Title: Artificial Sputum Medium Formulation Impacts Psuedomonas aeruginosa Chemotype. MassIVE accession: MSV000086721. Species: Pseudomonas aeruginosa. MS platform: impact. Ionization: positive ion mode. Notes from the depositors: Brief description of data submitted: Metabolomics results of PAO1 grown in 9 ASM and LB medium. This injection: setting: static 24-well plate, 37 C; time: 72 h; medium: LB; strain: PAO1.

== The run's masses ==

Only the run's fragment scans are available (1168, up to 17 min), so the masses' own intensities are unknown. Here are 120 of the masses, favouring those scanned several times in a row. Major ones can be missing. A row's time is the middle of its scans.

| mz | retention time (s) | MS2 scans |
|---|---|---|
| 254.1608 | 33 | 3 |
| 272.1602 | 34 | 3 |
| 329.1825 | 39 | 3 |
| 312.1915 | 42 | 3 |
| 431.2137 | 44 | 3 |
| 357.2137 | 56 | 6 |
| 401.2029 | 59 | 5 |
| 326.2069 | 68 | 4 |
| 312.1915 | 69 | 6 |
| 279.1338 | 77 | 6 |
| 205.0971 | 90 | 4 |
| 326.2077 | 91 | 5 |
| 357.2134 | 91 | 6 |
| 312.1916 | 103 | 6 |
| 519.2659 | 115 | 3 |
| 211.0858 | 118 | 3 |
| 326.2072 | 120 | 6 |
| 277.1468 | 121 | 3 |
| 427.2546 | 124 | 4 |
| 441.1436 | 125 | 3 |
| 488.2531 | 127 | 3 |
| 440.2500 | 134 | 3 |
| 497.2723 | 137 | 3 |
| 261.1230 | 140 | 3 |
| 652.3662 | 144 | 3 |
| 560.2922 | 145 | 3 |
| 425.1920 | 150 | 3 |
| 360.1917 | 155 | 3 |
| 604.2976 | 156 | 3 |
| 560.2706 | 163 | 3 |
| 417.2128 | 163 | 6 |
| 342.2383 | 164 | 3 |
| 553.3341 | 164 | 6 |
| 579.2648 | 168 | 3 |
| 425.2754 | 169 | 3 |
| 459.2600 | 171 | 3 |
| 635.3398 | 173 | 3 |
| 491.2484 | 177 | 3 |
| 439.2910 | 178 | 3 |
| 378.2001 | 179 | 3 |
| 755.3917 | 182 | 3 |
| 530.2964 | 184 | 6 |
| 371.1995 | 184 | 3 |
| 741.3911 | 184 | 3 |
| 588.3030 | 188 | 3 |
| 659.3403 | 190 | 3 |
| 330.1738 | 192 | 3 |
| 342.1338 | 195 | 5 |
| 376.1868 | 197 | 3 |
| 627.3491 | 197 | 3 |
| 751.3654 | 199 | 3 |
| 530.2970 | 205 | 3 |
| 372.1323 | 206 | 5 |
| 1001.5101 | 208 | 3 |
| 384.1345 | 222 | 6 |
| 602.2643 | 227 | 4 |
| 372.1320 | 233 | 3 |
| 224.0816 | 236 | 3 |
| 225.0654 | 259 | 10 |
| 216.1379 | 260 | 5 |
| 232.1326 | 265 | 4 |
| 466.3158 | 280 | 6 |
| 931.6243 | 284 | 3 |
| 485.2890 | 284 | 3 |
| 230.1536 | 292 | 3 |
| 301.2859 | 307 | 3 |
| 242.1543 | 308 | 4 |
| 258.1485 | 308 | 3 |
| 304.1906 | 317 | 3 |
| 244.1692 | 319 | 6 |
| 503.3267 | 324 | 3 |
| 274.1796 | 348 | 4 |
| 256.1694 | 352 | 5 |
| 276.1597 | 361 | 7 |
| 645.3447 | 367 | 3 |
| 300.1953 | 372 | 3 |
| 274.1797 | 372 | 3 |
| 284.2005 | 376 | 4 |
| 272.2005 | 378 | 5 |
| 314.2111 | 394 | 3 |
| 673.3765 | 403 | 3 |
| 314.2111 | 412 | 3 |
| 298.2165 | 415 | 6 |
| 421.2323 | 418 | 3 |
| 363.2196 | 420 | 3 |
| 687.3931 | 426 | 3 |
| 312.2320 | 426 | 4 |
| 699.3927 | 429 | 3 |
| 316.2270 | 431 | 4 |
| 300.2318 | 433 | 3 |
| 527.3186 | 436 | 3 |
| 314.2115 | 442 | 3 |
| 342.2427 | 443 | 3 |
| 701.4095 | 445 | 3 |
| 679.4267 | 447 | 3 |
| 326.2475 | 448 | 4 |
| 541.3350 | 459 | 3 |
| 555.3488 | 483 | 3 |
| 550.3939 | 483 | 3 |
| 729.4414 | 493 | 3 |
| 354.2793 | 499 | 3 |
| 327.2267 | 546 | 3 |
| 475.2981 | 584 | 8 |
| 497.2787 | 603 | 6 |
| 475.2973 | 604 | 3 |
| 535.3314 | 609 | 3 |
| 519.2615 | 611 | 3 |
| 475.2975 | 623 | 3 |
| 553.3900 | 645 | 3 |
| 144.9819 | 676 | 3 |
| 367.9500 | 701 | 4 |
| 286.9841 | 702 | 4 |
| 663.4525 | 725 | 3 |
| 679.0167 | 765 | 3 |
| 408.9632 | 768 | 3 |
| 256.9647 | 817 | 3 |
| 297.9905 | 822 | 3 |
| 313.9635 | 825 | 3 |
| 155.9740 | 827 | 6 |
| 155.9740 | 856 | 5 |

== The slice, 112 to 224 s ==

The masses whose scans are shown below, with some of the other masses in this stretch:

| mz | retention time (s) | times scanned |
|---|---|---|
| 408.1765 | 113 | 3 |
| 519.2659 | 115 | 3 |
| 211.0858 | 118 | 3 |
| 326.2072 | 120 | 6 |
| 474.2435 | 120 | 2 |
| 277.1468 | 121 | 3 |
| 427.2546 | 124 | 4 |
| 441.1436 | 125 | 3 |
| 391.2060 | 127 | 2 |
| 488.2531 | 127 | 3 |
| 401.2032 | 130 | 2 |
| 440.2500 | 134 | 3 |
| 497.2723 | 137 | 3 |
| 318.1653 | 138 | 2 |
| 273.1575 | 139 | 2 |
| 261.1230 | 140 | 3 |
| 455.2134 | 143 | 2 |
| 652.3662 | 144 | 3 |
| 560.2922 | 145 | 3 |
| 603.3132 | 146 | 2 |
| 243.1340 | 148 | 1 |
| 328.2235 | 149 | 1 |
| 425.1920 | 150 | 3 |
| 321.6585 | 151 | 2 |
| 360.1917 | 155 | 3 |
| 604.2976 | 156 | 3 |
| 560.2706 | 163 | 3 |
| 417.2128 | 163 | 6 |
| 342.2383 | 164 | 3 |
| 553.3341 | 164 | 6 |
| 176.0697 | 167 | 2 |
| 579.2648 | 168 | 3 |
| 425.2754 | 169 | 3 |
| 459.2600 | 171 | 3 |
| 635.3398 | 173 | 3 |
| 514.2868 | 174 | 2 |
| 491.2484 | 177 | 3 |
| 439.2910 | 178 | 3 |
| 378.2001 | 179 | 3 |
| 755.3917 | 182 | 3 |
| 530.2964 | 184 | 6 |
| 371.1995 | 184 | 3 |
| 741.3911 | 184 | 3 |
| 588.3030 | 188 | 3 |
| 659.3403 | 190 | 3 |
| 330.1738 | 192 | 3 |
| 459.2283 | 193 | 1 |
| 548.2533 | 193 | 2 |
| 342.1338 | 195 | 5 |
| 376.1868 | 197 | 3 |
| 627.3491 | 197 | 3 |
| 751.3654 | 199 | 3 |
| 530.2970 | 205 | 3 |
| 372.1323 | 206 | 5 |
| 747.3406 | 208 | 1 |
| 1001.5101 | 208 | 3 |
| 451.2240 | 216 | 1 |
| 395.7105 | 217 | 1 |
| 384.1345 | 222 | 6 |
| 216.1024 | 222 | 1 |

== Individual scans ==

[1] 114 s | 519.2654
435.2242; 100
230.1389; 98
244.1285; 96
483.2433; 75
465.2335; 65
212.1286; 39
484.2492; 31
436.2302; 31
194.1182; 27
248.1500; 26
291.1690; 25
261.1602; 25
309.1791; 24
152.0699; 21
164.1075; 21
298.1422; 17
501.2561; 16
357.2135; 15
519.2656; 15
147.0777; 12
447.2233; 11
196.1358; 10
C22H39N4O10+; most likely C22H38N4O10 as [M+H]+. No structure assigned. (p = 0.91). Class: Carboxylic acids and derivatives.
Assigned peaks: m/z 519.2656 C22H39N4O10+ precursor; m/z 501.2561 C22H37N4O9+ (H2O lost); m/z 483.2433 C22H35N4O8+ (2 H2O lost); m/z 465.2335 C22H33N4O7+ (3 H2O lost); m/z 435.2242 C21H31N4O6+; m/z 357.2135 C16H29N4O5+; m/z 309.1791 C16H25N2O4+; m/z 291.1690 C16H23N2O3+; m/z 261.1602 C15H21N2O2+; m/z 244.1285 C10H18N3O4+; m/z 230.1389 C11H20NO4+; m/z 212.1286 C11H18NO3+; m/z 164.1075 C10H14NO+; m/z 152.0699 C8H10NO2+

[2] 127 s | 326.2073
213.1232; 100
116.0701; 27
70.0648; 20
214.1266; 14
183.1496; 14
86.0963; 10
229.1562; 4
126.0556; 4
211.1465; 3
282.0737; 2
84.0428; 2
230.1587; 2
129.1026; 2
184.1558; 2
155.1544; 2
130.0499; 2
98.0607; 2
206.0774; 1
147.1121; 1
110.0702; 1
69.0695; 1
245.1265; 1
[M+H]+ of C16H27N3O4; a weak lead is Ile-Pro-Pro, CCC(C)C(N)C(=O)N1CCCC1C(=O)N1CCCC1C(=O)O or something close to it. (p = 0.52). Class: Polypeptides.
Assigned peaks: m/z 213.1232 C10H17N2O3+; m/z 183.1496 C10H19N2O+; m/z 116.0701 C5H10NO2+; m/z 86.0963 C5H12N+; m/z 70.0648 C4H8N+
Chance of each structure for C16H27N3O4 [M+H]+: 34% Ile-Pro-Pro, CCC(C)C(N)C(=O)N1CCCC1C(=O)N1CCCC1C(=O)O; 30% Leu-Pro-Pro, CC(C)CC(N)C(=O)N1CCCC1C(=O)N1CCCC1C(=O)O; 36% none of these

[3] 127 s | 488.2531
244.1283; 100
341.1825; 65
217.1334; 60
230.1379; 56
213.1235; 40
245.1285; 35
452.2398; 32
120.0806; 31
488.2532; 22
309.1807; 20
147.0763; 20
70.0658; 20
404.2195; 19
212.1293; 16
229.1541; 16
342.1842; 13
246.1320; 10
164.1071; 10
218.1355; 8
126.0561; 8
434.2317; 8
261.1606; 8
Low-mass fragments fit 164.1071 C10H14NO+, 147.0763 C5H11N2O3+, 120.0806 C8H10N+. Possible markers: 120.0806 (phenylalanine immonium).

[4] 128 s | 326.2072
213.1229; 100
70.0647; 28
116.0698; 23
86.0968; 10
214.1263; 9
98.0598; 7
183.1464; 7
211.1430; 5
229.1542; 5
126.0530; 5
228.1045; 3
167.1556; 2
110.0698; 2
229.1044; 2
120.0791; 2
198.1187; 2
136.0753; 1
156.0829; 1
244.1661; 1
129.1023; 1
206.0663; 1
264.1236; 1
[M+H]+ of C16H27N3O4; a weak lead is Ile-Pro-Pro, CCC(C)C(N)C(=O)N1CCCC1C(=O)N1CCCC1C(=O)O or something close to it. (p = 0.52). Class: Polypeptides.
Assigned peaks: m/z 229.1542 C11H21N2O3+ (C5H7NO lost); m/z 213.1229 C10H17N2O3+; m/z 211.1430 C11H19N2O2+; m/z 116.0698 C5H10NO2+; m/z 98.0598 C5H8NO+; m/z 86.0968 C5H12N+; m/z 70.0647 C4H8N+
Chance of each structure for C16H27N3O4 [M+H]+: 34% Ile-Pro-Pro, CCC(C)C(N)C(=O)N1CCCC1C(=O)N1CCCC1C(=O)O; 30% Leu-Pro-Pro, CC(C)CC(N)C(=O)N1CCCC1C(=O)N1CCCC1C(=O)O; 36% none of these

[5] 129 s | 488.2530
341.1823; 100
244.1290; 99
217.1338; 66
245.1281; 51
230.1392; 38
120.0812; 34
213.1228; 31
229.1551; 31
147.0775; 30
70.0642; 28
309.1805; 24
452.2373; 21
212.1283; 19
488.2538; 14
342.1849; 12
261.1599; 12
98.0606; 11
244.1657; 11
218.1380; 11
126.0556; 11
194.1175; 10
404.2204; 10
Low-mass fragments fit 120.0812 C8H10N+. Possible markers: 120.0812 (phenylalanine immonium).

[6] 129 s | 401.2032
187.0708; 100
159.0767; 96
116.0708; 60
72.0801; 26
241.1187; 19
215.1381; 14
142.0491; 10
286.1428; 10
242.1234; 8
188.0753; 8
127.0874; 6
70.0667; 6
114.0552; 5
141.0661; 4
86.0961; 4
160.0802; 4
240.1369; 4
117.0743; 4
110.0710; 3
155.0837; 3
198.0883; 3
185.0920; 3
C17H29N4O7+; most likely C17H28N4O7 as [M+H]+. No structure assigned. (p = 0.80).
Assigned peaks: m/z 241.1187 C11H17N2O4+; m/z 215.1381 C10H19N2O3+; m/z 187.0708 C7H11N2O4+; m/z 159.0767 C6H11N2O3+; m/z 142.0491 C6H8NO3+; m/z 141.0661 C6H9N2O2+; m/z 116.0708 C5H10NO2+; m/z 114.0552 C5H8NO2+; m/z 86.0961 C5H12N+; m/z 72.0801 C4H10N+

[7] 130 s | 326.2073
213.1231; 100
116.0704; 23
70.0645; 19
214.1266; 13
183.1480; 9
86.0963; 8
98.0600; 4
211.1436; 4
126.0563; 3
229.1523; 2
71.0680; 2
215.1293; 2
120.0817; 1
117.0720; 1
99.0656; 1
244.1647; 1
[M+H]+ of C16H27N3O4; a weak lead is Ile-Pro-Pro, CCC(C)C(N)C(=O)N1CCCC1C(=O)N1CCCC1C(=O)O or something close to it. (p = 0.52). Class: Polypeptides.
Assigned peaks: m/z 213.1231 C10H17N2O3+; m/z 211.1436 C11H19N2O2+; m/z 183.1480 C10H19N2O+; m/z 116.0704 C5H10NO2+; m/z 98.0600 C5H8NO+; m/z 86.0963 C5H12N+; m/z 70.0645 C4H8N+
Chance of each structure for C16H27N3O4 [M+H]+: 34% Ile-Pro-Pro, CCC(C)C(N)C(=O)N1CCCC1C(=O)N1CCCC1C(=O)O; 30% Leu-Pro-Pro, CC(C)CC(N)C(=O)N1CCCC1C(=O)N1CCCC1C(=O)O; 36% none of these

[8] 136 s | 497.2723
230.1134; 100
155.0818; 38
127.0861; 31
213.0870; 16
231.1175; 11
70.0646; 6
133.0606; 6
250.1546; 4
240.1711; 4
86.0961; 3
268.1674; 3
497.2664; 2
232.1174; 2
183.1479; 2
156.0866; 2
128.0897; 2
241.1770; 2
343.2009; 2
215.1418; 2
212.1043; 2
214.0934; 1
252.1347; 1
[M+H]+ of C22H36N6O7; a weak lead is CCC(C)C(NC(=O)C1CCCN1C(=O)CN)C(=O)N1CCCC1C(=O)NC(CC(N)=O)C(=O)O or something close to it. (p = 0.52). Class: Polypeptides.
Assigned peaks: m/z 497.2664 C22H37N6O7+ precursor; m/z 250.1546 C13H20N3O2+; m/z 230.1134 C9H16N3O4+; m/z 155.0818 C7H11N2O2+; m/z 133.0606 C4H9N2O3+; m/z 127.0861 C6H11N2O+; m/z 70.0646 C4H8N+

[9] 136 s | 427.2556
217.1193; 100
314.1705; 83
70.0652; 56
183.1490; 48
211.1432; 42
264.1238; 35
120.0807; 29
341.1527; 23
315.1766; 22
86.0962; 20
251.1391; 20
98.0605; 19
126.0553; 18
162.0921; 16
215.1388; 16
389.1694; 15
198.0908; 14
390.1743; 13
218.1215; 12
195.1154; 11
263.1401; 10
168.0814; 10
C20H35N4O6+; most likely C20H34N4O6 as [M+H]+. No structure assigned. (p = 0.84). Class: Polypeptides. A better scan would help confirm this.
Assigned peaks: m/z 314.1705 C14H24N3O5+; m/z 263.1401 C17H17N3+•; m/z 251.1391 C13H19N2O3+; m/z 215.1388 C10H19N2O3+; m/z 211.1432 C11H19N2O2+; m/z 198.0908 C13H12NO+; m/z 195.1154 C15H15+; m/z 183.1490 C10H19N2O+; m/z 168.0814 C12H10N+; m/z 126.0553 C6H8NO2+; m/z 120.0807 C8H10N+; m/z 98.0605 C5H8NO+; m/z 86.0962 C5H12N+; m/z 70.0652 C4H8N+

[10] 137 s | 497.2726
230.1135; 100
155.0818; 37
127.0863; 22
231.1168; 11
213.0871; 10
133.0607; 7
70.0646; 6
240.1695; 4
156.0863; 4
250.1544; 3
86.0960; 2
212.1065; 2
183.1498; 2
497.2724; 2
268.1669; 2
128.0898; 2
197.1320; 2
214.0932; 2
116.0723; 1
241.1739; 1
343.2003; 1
[M+H]+ of C22H36N6O7; a weak lead is CCC(C)C(NC(=O)C1CCCN1C(=O)CN)C(=O)N1CCCC1C(=O)NC(CC(N)=O)C(=O)O or something close to it. (p = 0.52). Class: Polypeptides.
Assigned peaks: m/z 497.2724 C22H37N6O7+ precursor; m/z 230.1135 C9H16N3O4+; m/z 155.0818 C7H11N2O2+; m/z 133.0607 C4H9N2O3+; m/z 127.0863 C6H11N2O+; m/z 70.0646 C4H8N+

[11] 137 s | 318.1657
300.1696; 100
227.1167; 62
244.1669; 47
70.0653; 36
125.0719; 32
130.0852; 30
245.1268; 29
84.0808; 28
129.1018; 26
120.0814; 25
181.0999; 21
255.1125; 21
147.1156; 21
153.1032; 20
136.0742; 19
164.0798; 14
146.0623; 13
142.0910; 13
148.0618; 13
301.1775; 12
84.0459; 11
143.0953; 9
Tentative composition C13H24N3O6+. A better scan would help confirm this.

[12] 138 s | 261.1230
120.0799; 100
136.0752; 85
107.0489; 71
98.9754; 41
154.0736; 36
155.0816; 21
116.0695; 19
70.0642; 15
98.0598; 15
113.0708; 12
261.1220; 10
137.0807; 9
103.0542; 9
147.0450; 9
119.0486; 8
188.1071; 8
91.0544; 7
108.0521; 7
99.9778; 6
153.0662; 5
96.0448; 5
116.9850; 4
Likely cyclo(tyrosyl-prolyl), O=C1NC(Cc2ccc(O)cc2)C(=O)N2CCCC12 or a close isomer (C14H16N2O3, [M+H]+). (p = 0.87). Class: Carboxylic acids and derivatives.
Assigned peaks: m/z 261.1220 C14H17N2O3+ precursor; m/z 188.1071 C12H14NO+ (C2H3NO2 lost); m/z 155.0816 C7H11N2O2+; m/z 154.0736 C7H10N2O2+•; m/z 153.0662 C7H9N2O2+; m/z 136.0752 C8H10NO+; m/z 120.0799 C8H10N+; m/z 119.0486 C8H7O+; m/z 116.0695 C5H10NO2+; m/z 113.0708 C5H9N2O+; m/z 107.0489 C7H7O+; m/z 103.0542 C8H7+; m/z 98.0598 C5H8NO+; m/z 96.0448 C5H6NO+; m/z 91.0544 C7H7+; m/z 70.0642 C4H8N+

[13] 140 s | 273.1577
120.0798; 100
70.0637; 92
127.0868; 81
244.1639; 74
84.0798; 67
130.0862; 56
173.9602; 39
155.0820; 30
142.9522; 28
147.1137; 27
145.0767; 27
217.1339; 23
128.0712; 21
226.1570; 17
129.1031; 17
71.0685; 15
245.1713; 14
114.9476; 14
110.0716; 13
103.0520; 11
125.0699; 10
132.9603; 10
Low-mass fragments fit 130.0862 C6H12NO2+, 127.0868 C6H11N2O+, 120.0798 C8H10N+. Possible markers: 120.0798 (phenylalanine immonium).

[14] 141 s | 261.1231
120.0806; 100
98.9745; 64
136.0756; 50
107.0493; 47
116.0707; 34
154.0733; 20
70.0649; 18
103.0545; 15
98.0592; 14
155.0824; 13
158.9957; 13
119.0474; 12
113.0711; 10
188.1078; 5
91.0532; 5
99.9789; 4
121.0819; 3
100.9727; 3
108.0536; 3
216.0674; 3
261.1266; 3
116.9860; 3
Likely cyclo(tyrosyl-prolyl), O=C1NC(Cc2ccc(O)cc2)C(=O)N2CCCC12 or a close isomer (C14H16N2O3, [M+H]+). (p = 0.86). Class: Carboxylic acids and derivatives.
Assigned peaks: m/z 154.0733 C7H10N2O2+•; m/z 136.0756 C8H10NO+; m/z 120.0806 C8H10N+; m/z 116.0707 C5H10NO2+; m/z 113.0711 C5H9N2O+; m/z 107.0493 C7H7O+; m/z 103.0545 C8H7+; m/z 98.0592 C5H8NO+; m/z 91.0532 C7H7+; m/z 70.0649 C4H8N+

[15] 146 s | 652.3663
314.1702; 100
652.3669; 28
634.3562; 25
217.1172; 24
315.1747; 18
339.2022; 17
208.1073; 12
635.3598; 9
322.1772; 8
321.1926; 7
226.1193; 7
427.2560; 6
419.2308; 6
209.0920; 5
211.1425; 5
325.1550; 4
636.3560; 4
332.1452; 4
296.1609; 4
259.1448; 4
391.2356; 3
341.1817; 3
C30H50N7O9+; most likely C30H49N7O9 as [M+H]+. No structure assigned. (p = 0.89). Class: Polypeptides.
Assigned peaks: m/z 652.3669 C30H50N7O9+ precursor; m/z 634.3562 C30H48N7O8+ (H2O lost); m/z 339.2022 C16H27N4O4+; m/z 325.1550 C19H21N2O3+; m/z 322.1772 C17H20N7+; m/z 314.1702 C14H24N3O5+; m/z 217.1172 C9H17N2O4+; m/z 209.0920 C10H13N2O3+; m/z 208.1073 C10H14N3O2+
Chance of each structure for C30H49N7O9 [M+H]+: 13% CC(C)CC(NC(=O)C1CCCN1C(=O)C(N)CCC(N)=O)C(=O)N1CCCC1C(=O)N1CCCC1C(=O)NC(C(=O)O)C(C)O (in silico); 87% none of these

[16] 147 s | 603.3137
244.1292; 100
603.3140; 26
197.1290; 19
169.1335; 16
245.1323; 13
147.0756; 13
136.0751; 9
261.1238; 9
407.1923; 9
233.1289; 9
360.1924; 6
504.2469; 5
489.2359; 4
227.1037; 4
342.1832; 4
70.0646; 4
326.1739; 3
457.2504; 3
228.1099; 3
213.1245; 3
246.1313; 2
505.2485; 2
Likely CC(C)C(N)C(=O)N1CCCC1C(=O)NC(Cc1ccc(O)cc1)C(=O)N1CCCC1C(=O)NC(CCC(N)=O)C(=O)O or a close isomer (C29H42N6O8, [M+H]+). (p = 0.77). Class: Polypeptides.
Assigned peaks: m/z 603.3140 C29H43N6O8+ precursor; m/z 407.1923 C19H27N4O6+; m/z 261.1238 C14H17N2O3+; m/z 244.1292 C10H18N3O4+; m/z 233.1289 C13H17N2O2+; m/z 227.1037 C11H11N6+; m/z 197.1290 C10H17N2O2+; m/z 169.1335 C9H17N2O+; m/z 147.0756 C5H11N2O3+; m/z 136.0751 C8H10NO+

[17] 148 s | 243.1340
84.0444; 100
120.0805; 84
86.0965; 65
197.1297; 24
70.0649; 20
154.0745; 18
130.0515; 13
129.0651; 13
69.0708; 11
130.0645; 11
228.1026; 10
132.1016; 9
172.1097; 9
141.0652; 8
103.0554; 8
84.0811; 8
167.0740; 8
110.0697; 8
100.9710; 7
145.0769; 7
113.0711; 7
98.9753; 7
Ion formula C11H19N2O4+; adduct and structure open. (p = 1.00). Class: Carboxylic acids and derivatives.
Assigned peaks: m/z 141.0652 C6H9N2O2+; m/z 132.1016 C6H14NO2+; m/z 130.0645 C9H8N+; m/z 130.0515 C8H6N2+•; m/z 129.0651 C5H9N2O2+; m/z 120.0805 C8H10N+; m/z 113.0711 C5H9N2O+; m/z 86.0965 C5H12N+; m/z 84.0811 C5H10N+; m/z 84.0444 C4H6NO+; m/z 70.0649 C4H8N+

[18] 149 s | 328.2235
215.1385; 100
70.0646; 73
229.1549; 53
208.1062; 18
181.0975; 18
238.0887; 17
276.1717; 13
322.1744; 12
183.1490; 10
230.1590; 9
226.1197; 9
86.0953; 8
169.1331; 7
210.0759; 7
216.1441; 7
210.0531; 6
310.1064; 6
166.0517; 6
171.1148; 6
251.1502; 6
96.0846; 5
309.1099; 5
C16H30N3O4+; most likely C16H29N3O4 as [M+H]+. No structure assigned. (p = 0.94).
Assigned peaks: m/z 229.1549 C11H21N2O3+ (C5H9NO lost); m/z 215.1385 C10H19N2O3+; m/z 183.1490 C10H19N2O+; m/z 181.0975 C9H13N2O2+; m/z 169.1331 C9H17N2O+; m/z 86.0953 C5H12N+; m/z 70.0646 C4H8N+
Chance of each structure for C16H29N3O4 [M+H]+: 9% Diprotin B, CC(C)CC(NC(=O)C1CCCN1C(=O)C(N)C(C)C)C(=O)O; 5% CCC(C)C(NC(=O)C1CCCN1C(=O)C(N)C(C)C)C(=O)O; 4% Ile-Pro-Val, CCC(C)C(N)C(=O)N1CCCC1C(=O)NC(C(=O)O)C(C)C; 82% none of these

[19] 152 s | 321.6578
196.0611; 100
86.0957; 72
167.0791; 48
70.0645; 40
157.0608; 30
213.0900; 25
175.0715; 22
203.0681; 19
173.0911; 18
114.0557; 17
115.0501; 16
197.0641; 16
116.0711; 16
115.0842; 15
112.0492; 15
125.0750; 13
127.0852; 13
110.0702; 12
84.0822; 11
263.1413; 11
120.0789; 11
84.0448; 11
Low-mass fragments fit 115.0501 C4H7N2O2+, 86.0957 C5H12N+, 84.0448 C4H6NO+, 70.0645 C4H8N+. Possible markers: 86.0957 (leucine or isoleucine immonium), 70.0645 (proline immonium).

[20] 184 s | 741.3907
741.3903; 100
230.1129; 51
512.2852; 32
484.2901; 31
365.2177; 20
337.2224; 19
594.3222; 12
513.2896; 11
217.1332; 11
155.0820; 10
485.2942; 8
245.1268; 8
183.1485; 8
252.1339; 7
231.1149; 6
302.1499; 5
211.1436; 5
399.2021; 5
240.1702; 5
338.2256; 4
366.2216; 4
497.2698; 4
C36H53N8O9+; most likely C36H52N8O9 as [M+H]+. No structure assigned. (p = 0.86).
Assigned peaks: m/z 741.3903 C36H53N8O9+ precursor; m/z 594.3222 C27H44N7O8+; m/z 497.2698 C22H37N6O7+; m/z 302.1499 C16H20N3O3+; m/z 252.1339 C12H18N3O3+; m/z 245.1268 C12H15N5O+•; m/z 240.1702 C12H22N3O2+; m/z 230.1129 C9H16N3O4+; m/z 217.1332 C13H17N2O+; m/z 211.1436 C11H19N2O2+; m/z 183.1485 C10H19N2O+; m/z 155.0820 C7H11N2O2+
Chance of each structure for C36H52N8O9 [M+H]+: 47% CCC(C)C(NC(=O)C1CCCN1C(=O)CNC(=O)C1CCCN1C(=O)C(N)Cc1ccccc1)C(=O)N1CCCC1C(=O)NC(CC(N)=O)C(=O)O; 53% none of these

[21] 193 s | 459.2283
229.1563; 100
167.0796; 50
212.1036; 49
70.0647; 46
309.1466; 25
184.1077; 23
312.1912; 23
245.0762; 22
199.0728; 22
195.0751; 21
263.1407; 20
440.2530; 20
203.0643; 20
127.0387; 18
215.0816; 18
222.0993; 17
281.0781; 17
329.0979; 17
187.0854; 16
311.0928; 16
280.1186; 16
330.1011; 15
Low-mass fragments fit 127.0387 C6H7O3+, 70.0647 C4H8N+. Possible markers: 70.0647 (proline immonium).

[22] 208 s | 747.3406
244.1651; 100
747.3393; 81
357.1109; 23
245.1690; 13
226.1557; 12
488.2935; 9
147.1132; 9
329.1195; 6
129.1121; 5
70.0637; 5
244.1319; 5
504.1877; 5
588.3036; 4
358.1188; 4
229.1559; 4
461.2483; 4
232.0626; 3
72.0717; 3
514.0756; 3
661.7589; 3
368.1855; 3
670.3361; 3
Formula only (level 4): C38H44F2N8O6, [M+H]+.
Assigned peaks: m/z 747.3393 C38H45F2N8O6+ precursor; m/z 504.1877 C26H26N5O6+; m/z 244.1651 C11H22N3O3+; m/z 226.1557 C8H21FN3O3+; m/z 147.1132 C6H15N2O2+

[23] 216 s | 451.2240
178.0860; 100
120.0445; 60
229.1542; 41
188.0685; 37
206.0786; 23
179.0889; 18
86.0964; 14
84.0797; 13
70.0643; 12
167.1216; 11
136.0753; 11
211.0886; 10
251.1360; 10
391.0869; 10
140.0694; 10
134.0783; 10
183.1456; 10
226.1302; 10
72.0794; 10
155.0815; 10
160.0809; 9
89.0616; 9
Low-mass fragments fit 155.0815 C7H11N2O2+, 136.0753 C8H10NO+, 86.0964 C5H12N+.

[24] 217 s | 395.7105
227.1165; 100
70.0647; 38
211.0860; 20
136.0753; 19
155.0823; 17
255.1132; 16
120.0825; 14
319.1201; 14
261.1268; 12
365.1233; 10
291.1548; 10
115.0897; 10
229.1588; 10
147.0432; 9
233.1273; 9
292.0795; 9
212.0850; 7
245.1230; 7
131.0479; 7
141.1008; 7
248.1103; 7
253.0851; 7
Low-mass fragments fit 136.0753 C8H10NO+, 70.0647 C4H8N+. Possible markers: 136.0753 (tyrosine immonium), 70.0647 (proline immonium).

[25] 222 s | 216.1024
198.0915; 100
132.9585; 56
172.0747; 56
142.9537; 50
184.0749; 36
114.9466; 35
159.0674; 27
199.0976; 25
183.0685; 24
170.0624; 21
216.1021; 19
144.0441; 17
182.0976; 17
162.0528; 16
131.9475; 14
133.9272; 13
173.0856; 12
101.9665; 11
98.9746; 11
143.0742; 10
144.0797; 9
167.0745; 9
Mass differences fit H2O to 198.0915, CH4O to 184.0749.

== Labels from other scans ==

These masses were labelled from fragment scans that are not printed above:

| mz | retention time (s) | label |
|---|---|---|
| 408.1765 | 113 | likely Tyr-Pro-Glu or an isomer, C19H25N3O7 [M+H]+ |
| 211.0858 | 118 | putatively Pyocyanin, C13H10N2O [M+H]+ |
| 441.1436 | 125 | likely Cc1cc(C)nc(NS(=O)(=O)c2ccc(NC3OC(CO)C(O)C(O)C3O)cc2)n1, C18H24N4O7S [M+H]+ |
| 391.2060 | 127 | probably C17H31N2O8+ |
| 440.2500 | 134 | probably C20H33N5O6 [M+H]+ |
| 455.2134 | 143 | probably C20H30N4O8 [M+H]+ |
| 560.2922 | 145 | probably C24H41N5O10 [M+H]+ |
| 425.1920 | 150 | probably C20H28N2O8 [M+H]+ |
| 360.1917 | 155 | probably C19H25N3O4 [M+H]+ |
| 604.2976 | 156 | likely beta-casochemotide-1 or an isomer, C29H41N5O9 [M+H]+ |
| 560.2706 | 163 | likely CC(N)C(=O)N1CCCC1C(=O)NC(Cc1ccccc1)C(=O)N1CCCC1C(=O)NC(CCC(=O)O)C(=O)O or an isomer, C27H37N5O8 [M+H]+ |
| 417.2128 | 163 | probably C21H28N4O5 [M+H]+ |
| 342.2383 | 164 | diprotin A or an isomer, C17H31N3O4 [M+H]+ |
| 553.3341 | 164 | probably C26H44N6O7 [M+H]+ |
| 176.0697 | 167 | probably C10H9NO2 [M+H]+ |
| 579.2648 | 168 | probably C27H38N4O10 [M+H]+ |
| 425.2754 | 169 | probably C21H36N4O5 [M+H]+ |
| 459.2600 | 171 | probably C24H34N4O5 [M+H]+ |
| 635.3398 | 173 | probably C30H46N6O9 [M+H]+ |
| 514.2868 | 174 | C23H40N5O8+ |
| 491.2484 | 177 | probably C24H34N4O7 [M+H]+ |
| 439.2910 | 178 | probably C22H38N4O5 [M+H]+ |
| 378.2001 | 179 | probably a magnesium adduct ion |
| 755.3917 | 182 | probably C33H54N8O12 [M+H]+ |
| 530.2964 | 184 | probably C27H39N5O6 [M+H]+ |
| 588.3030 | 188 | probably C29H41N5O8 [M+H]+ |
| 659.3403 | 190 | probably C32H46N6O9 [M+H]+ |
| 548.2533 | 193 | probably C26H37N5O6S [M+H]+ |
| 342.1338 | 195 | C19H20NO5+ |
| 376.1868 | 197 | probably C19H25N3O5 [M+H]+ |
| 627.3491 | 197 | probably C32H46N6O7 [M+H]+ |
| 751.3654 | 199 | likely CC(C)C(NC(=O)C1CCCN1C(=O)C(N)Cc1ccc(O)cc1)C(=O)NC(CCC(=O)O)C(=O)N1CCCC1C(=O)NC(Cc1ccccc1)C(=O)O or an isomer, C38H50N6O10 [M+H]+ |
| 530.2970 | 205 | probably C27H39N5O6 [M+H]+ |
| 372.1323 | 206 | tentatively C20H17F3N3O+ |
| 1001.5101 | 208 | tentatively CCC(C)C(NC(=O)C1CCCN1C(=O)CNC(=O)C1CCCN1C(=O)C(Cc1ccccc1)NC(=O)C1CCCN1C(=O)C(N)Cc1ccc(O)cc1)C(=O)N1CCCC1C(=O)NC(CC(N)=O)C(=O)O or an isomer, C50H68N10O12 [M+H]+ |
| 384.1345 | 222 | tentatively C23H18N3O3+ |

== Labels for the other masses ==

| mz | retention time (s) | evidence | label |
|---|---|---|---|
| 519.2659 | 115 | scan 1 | probably C22H38N4O10 [M+H]+ |
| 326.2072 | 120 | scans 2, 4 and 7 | tentatively Ile-Pro-Pro or an isomer, C16H27N3O4 [M+H]+ |
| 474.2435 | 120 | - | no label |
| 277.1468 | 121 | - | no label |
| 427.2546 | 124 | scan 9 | probably C20H34N4O6 [M+H]+ |
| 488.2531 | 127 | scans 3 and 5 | no label |
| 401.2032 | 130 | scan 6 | probably C17H28N4O7 [M+H]+ |
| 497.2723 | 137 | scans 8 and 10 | tentatively CCC(C)C(NC(=O)C1CCCN1C(=O)CN)C(=O)N1CCCC1C(=O)NC(CC(N)=O)C(=O)O or an isomer, C22H36N6O7 [M+H]+ |
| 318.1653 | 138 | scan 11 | tentatively C13H24N3O6+ |
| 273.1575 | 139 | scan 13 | no label |
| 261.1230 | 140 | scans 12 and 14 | likely cyclo(tyrosyl-prolyl) or an isomer, C14H16N2O3 [M+H]+ |
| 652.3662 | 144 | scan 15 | probably C30H49N7O9 [M+H]+ |
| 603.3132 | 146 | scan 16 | likely CC(C)C(N)C(=O)N1CCCC1C(=O)NC(Cc1ccc(O)cc1)C(=O)N1CCCC1C(=O)NC(CCC(N)=O)C(=O)O or an isomer, C29H42N6O8 [M+H]+ |
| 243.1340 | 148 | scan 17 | C11H19N2O4+ |
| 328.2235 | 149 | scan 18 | probably C16H29N3O4 [M+H]+ |
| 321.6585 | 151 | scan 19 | no label |
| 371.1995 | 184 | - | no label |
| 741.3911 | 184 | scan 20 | probably C36H52N8O9 [M+H]+ |
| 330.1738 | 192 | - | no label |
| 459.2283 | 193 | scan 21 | no label |
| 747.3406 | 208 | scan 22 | probably C38H44F2N8O6 [M+H]+ |
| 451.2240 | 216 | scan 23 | no label |
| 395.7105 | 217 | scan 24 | no label |
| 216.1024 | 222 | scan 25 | no label |